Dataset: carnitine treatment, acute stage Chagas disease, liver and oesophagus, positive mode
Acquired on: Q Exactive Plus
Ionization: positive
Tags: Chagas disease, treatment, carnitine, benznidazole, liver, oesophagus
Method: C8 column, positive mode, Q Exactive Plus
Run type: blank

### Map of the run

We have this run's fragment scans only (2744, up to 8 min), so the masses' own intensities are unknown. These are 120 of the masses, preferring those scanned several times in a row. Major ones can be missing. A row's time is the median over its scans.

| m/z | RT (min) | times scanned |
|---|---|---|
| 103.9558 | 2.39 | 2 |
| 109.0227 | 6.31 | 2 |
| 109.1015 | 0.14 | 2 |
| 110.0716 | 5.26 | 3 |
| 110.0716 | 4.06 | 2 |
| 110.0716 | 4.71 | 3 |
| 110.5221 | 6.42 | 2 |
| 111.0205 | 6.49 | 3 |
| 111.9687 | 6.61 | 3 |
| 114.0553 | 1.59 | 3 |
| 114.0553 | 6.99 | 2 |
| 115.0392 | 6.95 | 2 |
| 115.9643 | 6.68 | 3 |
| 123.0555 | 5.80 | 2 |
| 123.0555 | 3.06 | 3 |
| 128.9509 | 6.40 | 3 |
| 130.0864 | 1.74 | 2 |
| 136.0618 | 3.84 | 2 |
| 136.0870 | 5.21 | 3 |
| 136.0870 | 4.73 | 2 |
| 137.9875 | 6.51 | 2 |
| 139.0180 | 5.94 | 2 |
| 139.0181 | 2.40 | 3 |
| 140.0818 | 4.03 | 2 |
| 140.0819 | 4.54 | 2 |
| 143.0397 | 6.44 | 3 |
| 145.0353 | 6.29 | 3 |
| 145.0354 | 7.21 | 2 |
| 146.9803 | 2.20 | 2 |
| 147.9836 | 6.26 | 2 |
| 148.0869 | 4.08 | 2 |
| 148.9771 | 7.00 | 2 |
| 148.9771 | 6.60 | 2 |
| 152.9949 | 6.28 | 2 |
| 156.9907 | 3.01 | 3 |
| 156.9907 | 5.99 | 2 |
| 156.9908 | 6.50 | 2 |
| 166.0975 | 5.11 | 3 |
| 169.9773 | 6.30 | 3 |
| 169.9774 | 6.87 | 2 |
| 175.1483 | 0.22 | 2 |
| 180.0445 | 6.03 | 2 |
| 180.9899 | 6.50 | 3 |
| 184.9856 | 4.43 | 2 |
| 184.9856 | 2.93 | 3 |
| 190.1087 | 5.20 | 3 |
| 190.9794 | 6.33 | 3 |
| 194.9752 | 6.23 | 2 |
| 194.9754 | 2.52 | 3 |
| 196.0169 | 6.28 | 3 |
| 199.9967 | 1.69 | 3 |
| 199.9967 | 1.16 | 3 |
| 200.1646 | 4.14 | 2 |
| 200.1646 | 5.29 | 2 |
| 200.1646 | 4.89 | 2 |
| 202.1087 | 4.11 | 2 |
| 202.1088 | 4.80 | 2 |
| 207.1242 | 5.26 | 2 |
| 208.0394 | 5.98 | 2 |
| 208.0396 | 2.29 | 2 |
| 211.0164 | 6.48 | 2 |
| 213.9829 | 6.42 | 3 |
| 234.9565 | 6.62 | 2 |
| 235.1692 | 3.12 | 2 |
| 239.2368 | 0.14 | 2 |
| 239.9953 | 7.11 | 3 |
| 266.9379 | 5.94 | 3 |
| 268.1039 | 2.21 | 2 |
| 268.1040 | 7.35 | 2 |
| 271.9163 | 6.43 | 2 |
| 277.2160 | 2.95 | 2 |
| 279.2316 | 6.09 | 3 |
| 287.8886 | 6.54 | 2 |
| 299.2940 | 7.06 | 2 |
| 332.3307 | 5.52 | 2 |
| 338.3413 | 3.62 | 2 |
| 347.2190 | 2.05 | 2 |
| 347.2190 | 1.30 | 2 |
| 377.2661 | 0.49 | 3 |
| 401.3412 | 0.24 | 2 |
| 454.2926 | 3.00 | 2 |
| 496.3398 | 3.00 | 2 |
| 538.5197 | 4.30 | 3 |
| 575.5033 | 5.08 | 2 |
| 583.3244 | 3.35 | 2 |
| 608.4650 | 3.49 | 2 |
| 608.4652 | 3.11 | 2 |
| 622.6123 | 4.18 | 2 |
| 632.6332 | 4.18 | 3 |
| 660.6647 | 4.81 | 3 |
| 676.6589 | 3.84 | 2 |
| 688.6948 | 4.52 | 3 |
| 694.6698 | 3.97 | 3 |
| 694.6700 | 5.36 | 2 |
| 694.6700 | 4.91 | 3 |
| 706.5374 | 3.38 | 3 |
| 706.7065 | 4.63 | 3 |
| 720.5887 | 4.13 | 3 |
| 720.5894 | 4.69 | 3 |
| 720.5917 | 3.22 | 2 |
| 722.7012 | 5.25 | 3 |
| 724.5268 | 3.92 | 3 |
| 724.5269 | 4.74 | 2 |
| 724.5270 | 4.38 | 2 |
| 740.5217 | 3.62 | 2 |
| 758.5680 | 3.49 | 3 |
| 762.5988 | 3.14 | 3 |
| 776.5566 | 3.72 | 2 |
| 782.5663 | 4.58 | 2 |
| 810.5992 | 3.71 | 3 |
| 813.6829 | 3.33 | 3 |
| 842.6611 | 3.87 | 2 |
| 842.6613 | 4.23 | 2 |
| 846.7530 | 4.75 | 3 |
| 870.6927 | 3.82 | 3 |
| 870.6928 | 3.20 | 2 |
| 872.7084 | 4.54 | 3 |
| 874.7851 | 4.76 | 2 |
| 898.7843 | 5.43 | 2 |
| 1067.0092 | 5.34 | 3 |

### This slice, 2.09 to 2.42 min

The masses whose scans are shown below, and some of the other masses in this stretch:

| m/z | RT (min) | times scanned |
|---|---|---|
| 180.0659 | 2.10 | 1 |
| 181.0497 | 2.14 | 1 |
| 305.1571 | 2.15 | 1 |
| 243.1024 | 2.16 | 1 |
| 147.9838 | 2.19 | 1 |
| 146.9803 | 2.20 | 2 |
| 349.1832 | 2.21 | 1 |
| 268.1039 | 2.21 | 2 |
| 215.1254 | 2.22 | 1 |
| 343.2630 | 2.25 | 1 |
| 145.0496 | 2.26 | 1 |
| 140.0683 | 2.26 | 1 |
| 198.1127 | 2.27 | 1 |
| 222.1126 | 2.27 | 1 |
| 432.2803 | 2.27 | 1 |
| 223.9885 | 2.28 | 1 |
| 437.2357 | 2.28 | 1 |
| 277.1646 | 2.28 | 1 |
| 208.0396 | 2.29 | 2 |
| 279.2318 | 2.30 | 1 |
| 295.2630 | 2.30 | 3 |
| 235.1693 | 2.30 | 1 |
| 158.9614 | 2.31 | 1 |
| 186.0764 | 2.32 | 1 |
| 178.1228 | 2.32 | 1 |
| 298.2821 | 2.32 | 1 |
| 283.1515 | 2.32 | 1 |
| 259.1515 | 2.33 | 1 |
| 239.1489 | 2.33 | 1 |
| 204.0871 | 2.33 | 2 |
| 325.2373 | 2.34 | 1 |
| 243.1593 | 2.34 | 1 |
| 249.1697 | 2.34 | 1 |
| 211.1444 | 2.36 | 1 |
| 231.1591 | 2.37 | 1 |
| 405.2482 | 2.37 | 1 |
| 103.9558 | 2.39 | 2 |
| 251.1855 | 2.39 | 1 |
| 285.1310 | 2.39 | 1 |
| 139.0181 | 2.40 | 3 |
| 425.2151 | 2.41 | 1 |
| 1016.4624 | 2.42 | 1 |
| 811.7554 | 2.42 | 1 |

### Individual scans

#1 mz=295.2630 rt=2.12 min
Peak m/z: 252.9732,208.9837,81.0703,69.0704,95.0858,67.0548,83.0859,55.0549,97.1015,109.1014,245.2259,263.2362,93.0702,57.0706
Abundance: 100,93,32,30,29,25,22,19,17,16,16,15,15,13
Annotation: Composition C19H35O2+; not identified further.
Peak assignments: 109.1014 = C8H13+ (loss of C11H22O2) | 97.1015 = C7H13+ (loss of C12H22O2) | 95.0858 = C7H11+ | 93.0702 = C7H9+ | 83.0859 = C6H11+ | 81.0703 = C6H9+ | 69.0704 = C5H9+ | 67.0548 = C5H7+ | 57.0706 = C4H9+ | 55.0549 = C4H7+

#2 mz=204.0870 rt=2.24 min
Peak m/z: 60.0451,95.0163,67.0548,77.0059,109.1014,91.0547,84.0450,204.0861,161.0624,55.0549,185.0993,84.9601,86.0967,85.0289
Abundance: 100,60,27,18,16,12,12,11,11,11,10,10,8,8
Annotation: Composition C8H14NO5+; not identified further. This scan alone may not settle the call.
Peak assignments: 204.0861 = precursor | 91.0547 = C7H7+ | 86.0967 = C5H12N+ (loss of C3H2O5) | 85.0289 = C4H5O2+ (loss of C4H9NO3) | 84.0450 = C4H6NO+ (loss of C4H8O4) | 67.0548 = C5H7+ (loss of C3H7NO5) | 60.0451 = C2H6NO+ (loss of C6H8O4) | 55.0549 = C4H7+ (loss of C4H7NO5)
Possible structures for C8H15NO6 [M+H-H2O]+ (probability): 0.09 N-Acetyl-glucopyranosylamine, CC(=O)NC1OC(CO)C(O)C(O)C1O | 0.03 N-acetylglucosamine, CC(=O)NC1C(O)OC(CO)C(O)C1O | 0.88 other

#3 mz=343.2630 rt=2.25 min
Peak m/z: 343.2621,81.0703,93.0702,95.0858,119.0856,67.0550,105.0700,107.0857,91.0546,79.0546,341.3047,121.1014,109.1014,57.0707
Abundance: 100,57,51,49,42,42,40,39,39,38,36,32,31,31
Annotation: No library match. No formula scored well. Low-mass fragments fit 121.1014 C9H13+, 119.0856 C9H11+, 109.1014 C8H13+, 107.0857 C8H11+, 105.0700 C8H9+, 95.0858 C7H11+, 93.0702 C7H9+, 91.0546 C7H7+, 81.0703 C6H9+, 79.0546 C6H7+. Often a marker: 91.0546 (benzyl or tropylium); isomers are possible.

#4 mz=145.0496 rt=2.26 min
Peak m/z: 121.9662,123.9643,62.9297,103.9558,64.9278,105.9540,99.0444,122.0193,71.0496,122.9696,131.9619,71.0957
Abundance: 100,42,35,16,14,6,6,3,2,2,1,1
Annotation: Composition C6H9O4+; not identified further. Much of the strong signal is not assigned to this ion.

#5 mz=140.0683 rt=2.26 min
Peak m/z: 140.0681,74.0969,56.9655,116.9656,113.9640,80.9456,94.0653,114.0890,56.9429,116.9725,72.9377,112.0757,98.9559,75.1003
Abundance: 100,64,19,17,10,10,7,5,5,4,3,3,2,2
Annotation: Likely inorganic or metal-containing ion. This scan alone may not settle the call.

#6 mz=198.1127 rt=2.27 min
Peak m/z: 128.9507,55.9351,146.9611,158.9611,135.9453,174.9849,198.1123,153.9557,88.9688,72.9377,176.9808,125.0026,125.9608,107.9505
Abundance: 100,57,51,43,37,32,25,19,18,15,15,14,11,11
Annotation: Ion formula probably C10H16NO3+. This scan alone may not settle the call. Much of the strong signal is not assigned to this ion.

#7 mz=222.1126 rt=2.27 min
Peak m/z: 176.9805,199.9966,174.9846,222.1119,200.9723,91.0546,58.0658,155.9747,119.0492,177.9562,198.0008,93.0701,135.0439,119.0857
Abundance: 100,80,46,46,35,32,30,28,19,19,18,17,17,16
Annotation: Ion formula probably C12H16NO3+. This ion alone may not settle the call. Much of the strong signal is not assigned to this ion.

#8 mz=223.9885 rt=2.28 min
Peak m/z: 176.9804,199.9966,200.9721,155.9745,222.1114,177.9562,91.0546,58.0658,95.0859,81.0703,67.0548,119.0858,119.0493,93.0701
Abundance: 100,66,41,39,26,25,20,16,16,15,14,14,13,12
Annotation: Likely inorganic or metal-containing ion. This scan alone may not settle the call.

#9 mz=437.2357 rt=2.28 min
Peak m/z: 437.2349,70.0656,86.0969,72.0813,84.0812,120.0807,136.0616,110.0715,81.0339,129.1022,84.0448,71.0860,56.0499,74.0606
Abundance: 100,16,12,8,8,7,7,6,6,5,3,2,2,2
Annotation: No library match. No formula scored well. Low-mass fragments fit 136.0616 C5H6N5+, 129.1022 C6H13N2O+, 120.0807 C8H10N+, 110.0715 C5H8N3+, 86.0969 C5H12N+, 84.0812 C5H10N+, 84.0448 C4H6NO+, 81.0339 C5H5O+, 74.0606 C3H8NO+, 72.0813 C4H10N+, 71.0860 C5H11+, 70.0656 C4H8N+, 56.0499 C3H6N+. Often a marker: 136.0616 (protonated adenine), 120.0807 (phenylalanine immonium), 110.0715 (histidine immonium); isomers are possible.

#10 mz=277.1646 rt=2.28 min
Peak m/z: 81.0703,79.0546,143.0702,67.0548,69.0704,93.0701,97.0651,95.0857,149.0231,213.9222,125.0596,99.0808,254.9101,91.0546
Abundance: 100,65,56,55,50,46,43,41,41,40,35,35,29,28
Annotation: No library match. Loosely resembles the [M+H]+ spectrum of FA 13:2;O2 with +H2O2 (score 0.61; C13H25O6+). Candidate ion formulas, none certain: C13H25O6+ 0.78. The first would be C13H24O6 as [M+H]+. Under C13H25O6+: peaks explained: 143.0702 C7H11O3+, 125.0596 C7H9O2+, 99.0808 C6H11O+, 97.0651 C6H9O+, 95.0857 C7H11+, 93.0701 C7H9+, 91.0546 C7H7+, 81.0703 C6H9+, 79.0546 C6H7+, 69.0704 C5H9+, 67.0548 C5H7+.

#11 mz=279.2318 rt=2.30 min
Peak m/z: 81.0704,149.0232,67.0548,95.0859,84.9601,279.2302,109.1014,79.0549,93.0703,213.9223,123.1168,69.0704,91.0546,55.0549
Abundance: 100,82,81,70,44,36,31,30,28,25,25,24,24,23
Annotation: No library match. No formula scored well. Low-mass fragments fit 123.1168 C9H15+, 109.1014 C8H13+, 95.0859 C7H11+, 93.0703 C7H9+, 91.0546 C7H7+, 81.0704 C6H9+, 79.0549 C6H7+, 69.0704 C5H9+, 67.0548 C5H7+. Often a marker: 91.0546 (benzyl or tropylium); isomers are possible.

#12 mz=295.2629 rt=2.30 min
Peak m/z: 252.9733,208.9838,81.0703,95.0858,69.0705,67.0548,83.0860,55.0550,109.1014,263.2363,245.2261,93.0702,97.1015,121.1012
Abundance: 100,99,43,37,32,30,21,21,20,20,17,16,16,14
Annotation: Composition C19H35O2+; not identified further.
Peak assignments: 245.2261 = C18H29+ | 121.1012 = C9H13+ (loss of C10H22O2) | 109.1014 = C8H13+ (loss of C11H22O2) | 97.1015 = C7H13+ (loss of C12H22O2) | 95.0858 = C7H11+ | 93.0702 = C7H9+ | 83.0860 = C6H11+ | 81.0703 = C6H9+ | 69.0705 = C5H9+ | 67.0548 = C5H7+ | 55.0550 = C4H7+

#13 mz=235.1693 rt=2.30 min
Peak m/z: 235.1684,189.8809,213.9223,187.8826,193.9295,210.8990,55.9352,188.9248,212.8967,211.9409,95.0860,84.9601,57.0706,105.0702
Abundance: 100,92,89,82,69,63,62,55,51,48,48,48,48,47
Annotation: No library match. No formula scored well. Low-mass fragments fit 105.0702 C8H9+, 95.0860 C7H11+.

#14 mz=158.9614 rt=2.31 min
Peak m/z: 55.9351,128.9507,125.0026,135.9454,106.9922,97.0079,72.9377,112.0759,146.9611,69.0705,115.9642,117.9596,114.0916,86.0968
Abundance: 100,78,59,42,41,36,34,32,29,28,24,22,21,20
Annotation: Likely salt cluster ion.

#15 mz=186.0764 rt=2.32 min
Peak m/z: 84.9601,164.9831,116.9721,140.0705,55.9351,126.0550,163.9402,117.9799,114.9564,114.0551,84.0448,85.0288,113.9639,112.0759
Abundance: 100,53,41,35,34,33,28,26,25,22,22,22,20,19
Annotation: Composition C8H12NO4+; not identified further. This scan alone may not settle the call. Much of the strong signal is not assigned to this ion.

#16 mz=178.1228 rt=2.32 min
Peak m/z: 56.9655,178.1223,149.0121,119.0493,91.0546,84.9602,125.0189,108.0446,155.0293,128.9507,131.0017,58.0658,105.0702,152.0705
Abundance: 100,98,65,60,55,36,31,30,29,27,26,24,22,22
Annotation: Ion formula probably C11H16NO+. This scan alone may not settle the call.

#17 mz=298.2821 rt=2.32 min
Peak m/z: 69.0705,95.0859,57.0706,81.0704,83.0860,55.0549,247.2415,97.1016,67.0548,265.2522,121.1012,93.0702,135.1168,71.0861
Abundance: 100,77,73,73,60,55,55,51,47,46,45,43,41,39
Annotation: Ion formula probably C19H37O2+. What was isolated is the M+1 isotope of that ion.

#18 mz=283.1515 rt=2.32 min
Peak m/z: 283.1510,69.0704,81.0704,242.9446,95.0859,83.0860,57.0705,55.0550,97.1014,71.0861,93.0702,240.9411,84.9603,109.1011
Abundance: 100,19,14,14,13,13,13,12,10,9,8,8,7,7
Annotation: Ion formula probably C13H24NaO5+. This ion alone may not settle the call.
Peak assignments: 283.1510 = precursor | 109.1011 = C8H13+ (loss of C5H11NaO5) | 97.1014 = C7H13+ (loss of C6H11NaO5) | 95.0859 = C7H11+ (loss of C6H13NaO5) | 93.0702 = C7H9+ | 83.0860 = C6H11+ | 81.0704 = C6H9+ | 71.0861 = C5H11+ | 69.0704 = C5H9+ | 57.0705 = C4H9+ | 55.0550 = C4H7+

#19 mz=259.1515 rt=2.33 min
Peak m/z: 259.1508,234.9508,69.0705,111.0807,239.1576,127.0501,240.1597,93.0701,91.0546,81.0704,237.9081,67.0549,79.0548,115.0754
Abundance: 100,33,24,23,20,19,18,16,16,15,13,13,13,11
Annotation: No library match. No formula scored well. Low-mass fragments fit 93.0701 C7H9+, 91.0546 C7H7+, 81.0704 C6H9+, 79.0548 C6H7+, 69.0705 C5H9+, 67.0549 C5H7+. Often a marker: 91.0546 (benzyl or tropylium); isomers are possible.

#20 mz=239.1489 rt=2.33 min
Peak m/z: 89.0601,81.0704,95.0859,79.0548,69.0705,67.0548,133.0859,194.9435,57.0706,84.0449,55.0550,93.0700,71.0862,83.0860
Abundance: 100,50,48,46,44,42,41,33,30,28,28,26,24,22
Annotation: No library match. No formula scored well. Low-mass fragments fit 133.0859 C6H13O3+, 89.0601 C4H9O2+, 84.0449 C4H6NO+, 81.0704 C6H9+, 79.0548 C6H7+, 71.0862 C5H11+, 69.0705 C5H9+, 67.0548 C5H7+. Often a marker: 133.0859 (polyethylene glycol unit), 89.0601 (polyethylene glycol unit), 84.0449 (glutamate or glutamine fragment); isomers are possible.

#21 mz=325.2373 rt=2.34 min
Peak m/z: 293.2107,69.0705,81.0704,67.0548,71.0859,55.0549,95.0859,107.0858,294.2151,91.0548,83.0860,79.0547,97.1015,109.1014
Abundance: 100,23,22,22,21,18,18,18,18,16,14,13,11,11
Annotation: Composition C19H33O4+; not identified further.
Peak assignments: 109.1014 = C8H13+ | 107.0858 = C8H11+ | 97.1015 = C7H13+ | 95.0859 = C7H11+ | 91.0548 = C7H7+ | 83.0860 = C6H11+ | 81.0704 = C6H9+ | 79.0547 = C6H7+ | 71.0859 = C5H11+ | 69.0705 = C5H9+ | 67.0548 = C5H7+ | 55.0549 = C4H7+

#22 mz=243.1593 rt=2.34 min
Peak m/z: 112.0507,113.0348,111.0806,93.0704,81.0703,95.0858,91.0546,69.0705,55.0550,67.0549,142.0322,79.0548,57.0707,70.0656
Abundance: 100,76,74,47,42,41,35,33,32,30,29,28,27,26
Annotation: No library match. No formula scored well. Low-mass fragments fit 111.0806 C7H11O+, 95.0858 C7H11+, 93.0704 C7H9+, 81.0703 C6H9+, 79.0548 C6H7+, 70.0656 C4H8N+, 69.0705 C5H9+. Often a marker: 70.0656 (proline immonium); isomers are possible.

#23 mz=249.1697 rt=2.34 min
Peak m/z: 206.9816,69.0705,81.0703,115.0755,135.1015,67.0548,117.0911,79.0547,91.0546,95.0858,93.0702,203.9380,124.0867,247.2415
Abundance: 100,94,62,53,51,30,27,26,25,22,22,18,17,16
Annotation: Ion formula probably C12H25O5+.
Peak assignments: 135.1015 = C6H15O3+ (loss of C6H10O2) | 117.0911 = C6H13O2+ (loss of C6H12O3) | 115.0755 = C6H11O2+ (loss of C6H14O3) | 95.0858 = C7H11+ | 93.0702 = C7H9+ | 91.0546 = C7H7+ | 81.0703 = C6H9+ | 79.0547 = C6H7+ | 69.0705 = C5H9+ (loss of C7H16O5) | 67.0548 = C5H7+

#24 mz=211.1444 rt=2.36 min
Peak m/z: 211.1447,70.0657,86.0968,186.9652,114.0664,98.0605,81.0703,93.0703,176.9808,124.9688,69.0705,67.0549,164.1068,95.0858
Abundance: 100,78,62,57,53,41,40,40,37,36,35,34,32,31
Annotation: Ion formula probably C11H19N2O2+. This scan alone may not settle the call.
Peak assignments: 211.1447 = precursor | 164.1068 = C10H14NO+ (loss of CH5NO) | 98.0605 = C5H8NO+ (loss of C6H11NO) | 95.0858 = C7H11+ (loss of C4H8N2O2) | 93.0703 = C7H9+ (loss of C4H10N2O2) | 86.0968 = C5H12N+ (loss of C6H7NO2) | 81.0703 = C6H9+ (loss of C5H10N2O2) | 70.0657 = C4H8N+ (loss of C7H11NO2) | 69.0705 = C5H9+ (loss of C6H10N2O2) | 67.0549 = C5H7+ (loss of C6H12N2O2)

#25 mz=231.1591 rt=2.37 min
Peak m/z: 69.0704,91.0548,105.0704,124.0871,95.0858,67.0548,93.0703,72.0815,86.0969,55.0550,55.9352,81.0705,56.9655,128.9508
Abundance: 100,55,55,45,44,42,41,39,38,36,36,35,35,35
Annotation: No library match. No formula scored well. Low-mass fragments fit 124.0871 C6H10N3+, 95.0858 C7H11+, 86.0969 C5H12N+, 81.0705 C6H9+, 72.0815 C4H10N+, 69.0704 C5H9+, 67.0548 C5H7+. Often a marker: 86.0969 (leucine or isoleucine immonium); isomers are possible.

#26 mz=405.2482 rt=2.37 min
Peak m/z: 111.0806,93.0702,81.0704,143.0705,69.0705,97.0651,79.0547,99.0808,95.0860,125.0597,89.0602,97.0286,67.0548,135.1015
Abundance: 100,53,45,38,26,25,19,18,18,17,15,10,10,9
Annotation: Ion formula probably C20H37O8+.
Peak assignments: 143.0705 = C7H11O3+ | 135.1015 = C6H15O3+ | 125.0597 = C7H9O2+ | 111.0806 = C7H11O+ | 99.0808 = C6H11O+ | 97.0651 = C6H9O+ | 97.0286 = C5H5O2+ | 95.0860 = C7H11+ | 93.0702 = C7H9+ | 89.0602 = C4H9O2+ | 81.0704 = C6H9+ | 79.0547 = C6H7+ | 69.0705 = C5H9+ | 67.0548 = C5H7+

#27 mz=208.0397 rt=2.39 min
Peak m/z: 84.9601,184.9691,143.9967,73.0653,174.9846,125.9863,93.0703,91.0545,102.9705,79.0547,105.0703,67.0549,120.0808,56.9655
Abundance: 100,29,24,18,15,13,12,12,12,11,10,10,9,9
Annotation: Likely inorganic or metal-containing ion. This scan alone may not settle the call.

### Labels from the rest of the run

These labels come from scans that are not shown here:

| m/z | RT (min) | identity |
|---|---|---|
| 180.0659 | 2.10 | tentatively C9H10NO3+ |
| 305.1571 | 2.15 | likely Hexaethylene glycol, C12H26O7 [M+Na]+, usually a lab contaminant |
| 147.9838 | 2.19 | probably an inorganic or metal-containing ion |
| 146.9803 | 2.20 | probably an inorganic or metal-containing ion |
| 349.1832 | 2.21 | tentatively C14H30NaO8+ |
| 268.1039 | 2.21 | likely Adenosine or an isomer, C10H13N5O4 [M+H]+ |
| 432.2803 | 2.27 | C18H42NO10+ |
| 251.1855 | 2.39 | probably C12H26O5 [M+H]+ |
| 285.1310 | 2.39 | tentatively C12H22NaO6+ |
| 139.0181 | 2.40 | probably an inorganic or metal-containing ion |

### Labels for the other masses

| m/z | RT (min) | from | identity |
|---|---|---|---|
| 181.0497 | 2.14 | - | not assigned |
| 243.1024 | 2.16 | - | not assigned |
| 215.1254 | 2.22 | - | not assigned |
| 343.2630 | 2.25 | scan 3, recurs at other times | not assigned (perhaps background, or a peak's tail) |
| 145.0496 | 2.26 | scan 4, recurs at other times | probably C6H9O4+ (the spectrum may be mixed) (perhaps background, or a peak's tail) |
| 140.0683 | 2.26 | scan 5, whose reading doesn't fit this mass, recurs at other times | not assigned (perhaps background, or a peak's tail) |
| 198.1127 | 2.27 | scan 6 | tentatively C10H16NO3+ (the spectrum may be mixed) |
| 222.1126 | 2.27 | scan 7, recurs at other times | tentatively C12H16NO3+ (the spectrum may be mixed) (perhaps background, or a peak's tail) |
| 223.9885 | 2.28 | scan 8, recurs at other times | probably an inorganic or metal-containing ion (perhaps background, or a peak's tail) |
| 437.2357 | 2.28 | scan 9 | not assigned |
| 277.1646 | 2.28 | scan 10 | not assigned |
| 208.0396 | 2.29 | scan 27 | probably an inorganic or metal-containing ion |
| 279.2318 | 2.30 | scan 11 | not assigned |
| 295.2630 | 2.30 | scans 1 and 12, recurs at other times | C19H35O2+ (perhaps background, or a peak's tail) |
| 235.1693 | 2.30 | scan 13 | not assigned |
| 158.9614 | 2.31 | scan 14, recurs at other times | probably a salt cluster ion (perhaps background, or a peak's tail) |
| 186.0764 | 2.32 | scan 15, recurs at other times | probably C8H12NO4+ (the spectrum may be mixed) (perhaps background, or a peak's tail) |
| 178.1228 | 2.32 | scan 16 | tentatively C11H16NO+ |
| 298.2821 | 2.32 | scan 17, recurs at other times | perhaps an isotope peak of C19H37O2+ (perhaps background, or a peak's tail) |
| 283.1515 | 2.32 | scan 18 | tentatively C13H24NaO5+ |
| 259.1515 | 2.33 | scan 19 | not assigned |
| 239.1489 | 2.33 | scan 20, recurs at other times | not assigned (perhaps background, or a peak's tail) |
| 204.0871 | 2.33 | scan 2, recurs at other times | probably C8H14NO5+ (perhaps background, or a peak's tail) |
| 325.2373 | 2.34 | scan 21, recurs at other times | C19H33O4+ (perhaps background, or a peak's tail) |
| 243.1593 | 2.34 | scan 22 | not assigned |
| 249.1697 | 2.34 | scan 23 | tentatively C12H25O5+ |
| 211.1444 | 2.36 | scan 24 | tentatively C11H19N2O2+ |
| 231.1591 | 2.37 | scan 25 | not assigned |
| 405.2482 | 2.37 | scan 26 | tentatively C20H37O8+ |
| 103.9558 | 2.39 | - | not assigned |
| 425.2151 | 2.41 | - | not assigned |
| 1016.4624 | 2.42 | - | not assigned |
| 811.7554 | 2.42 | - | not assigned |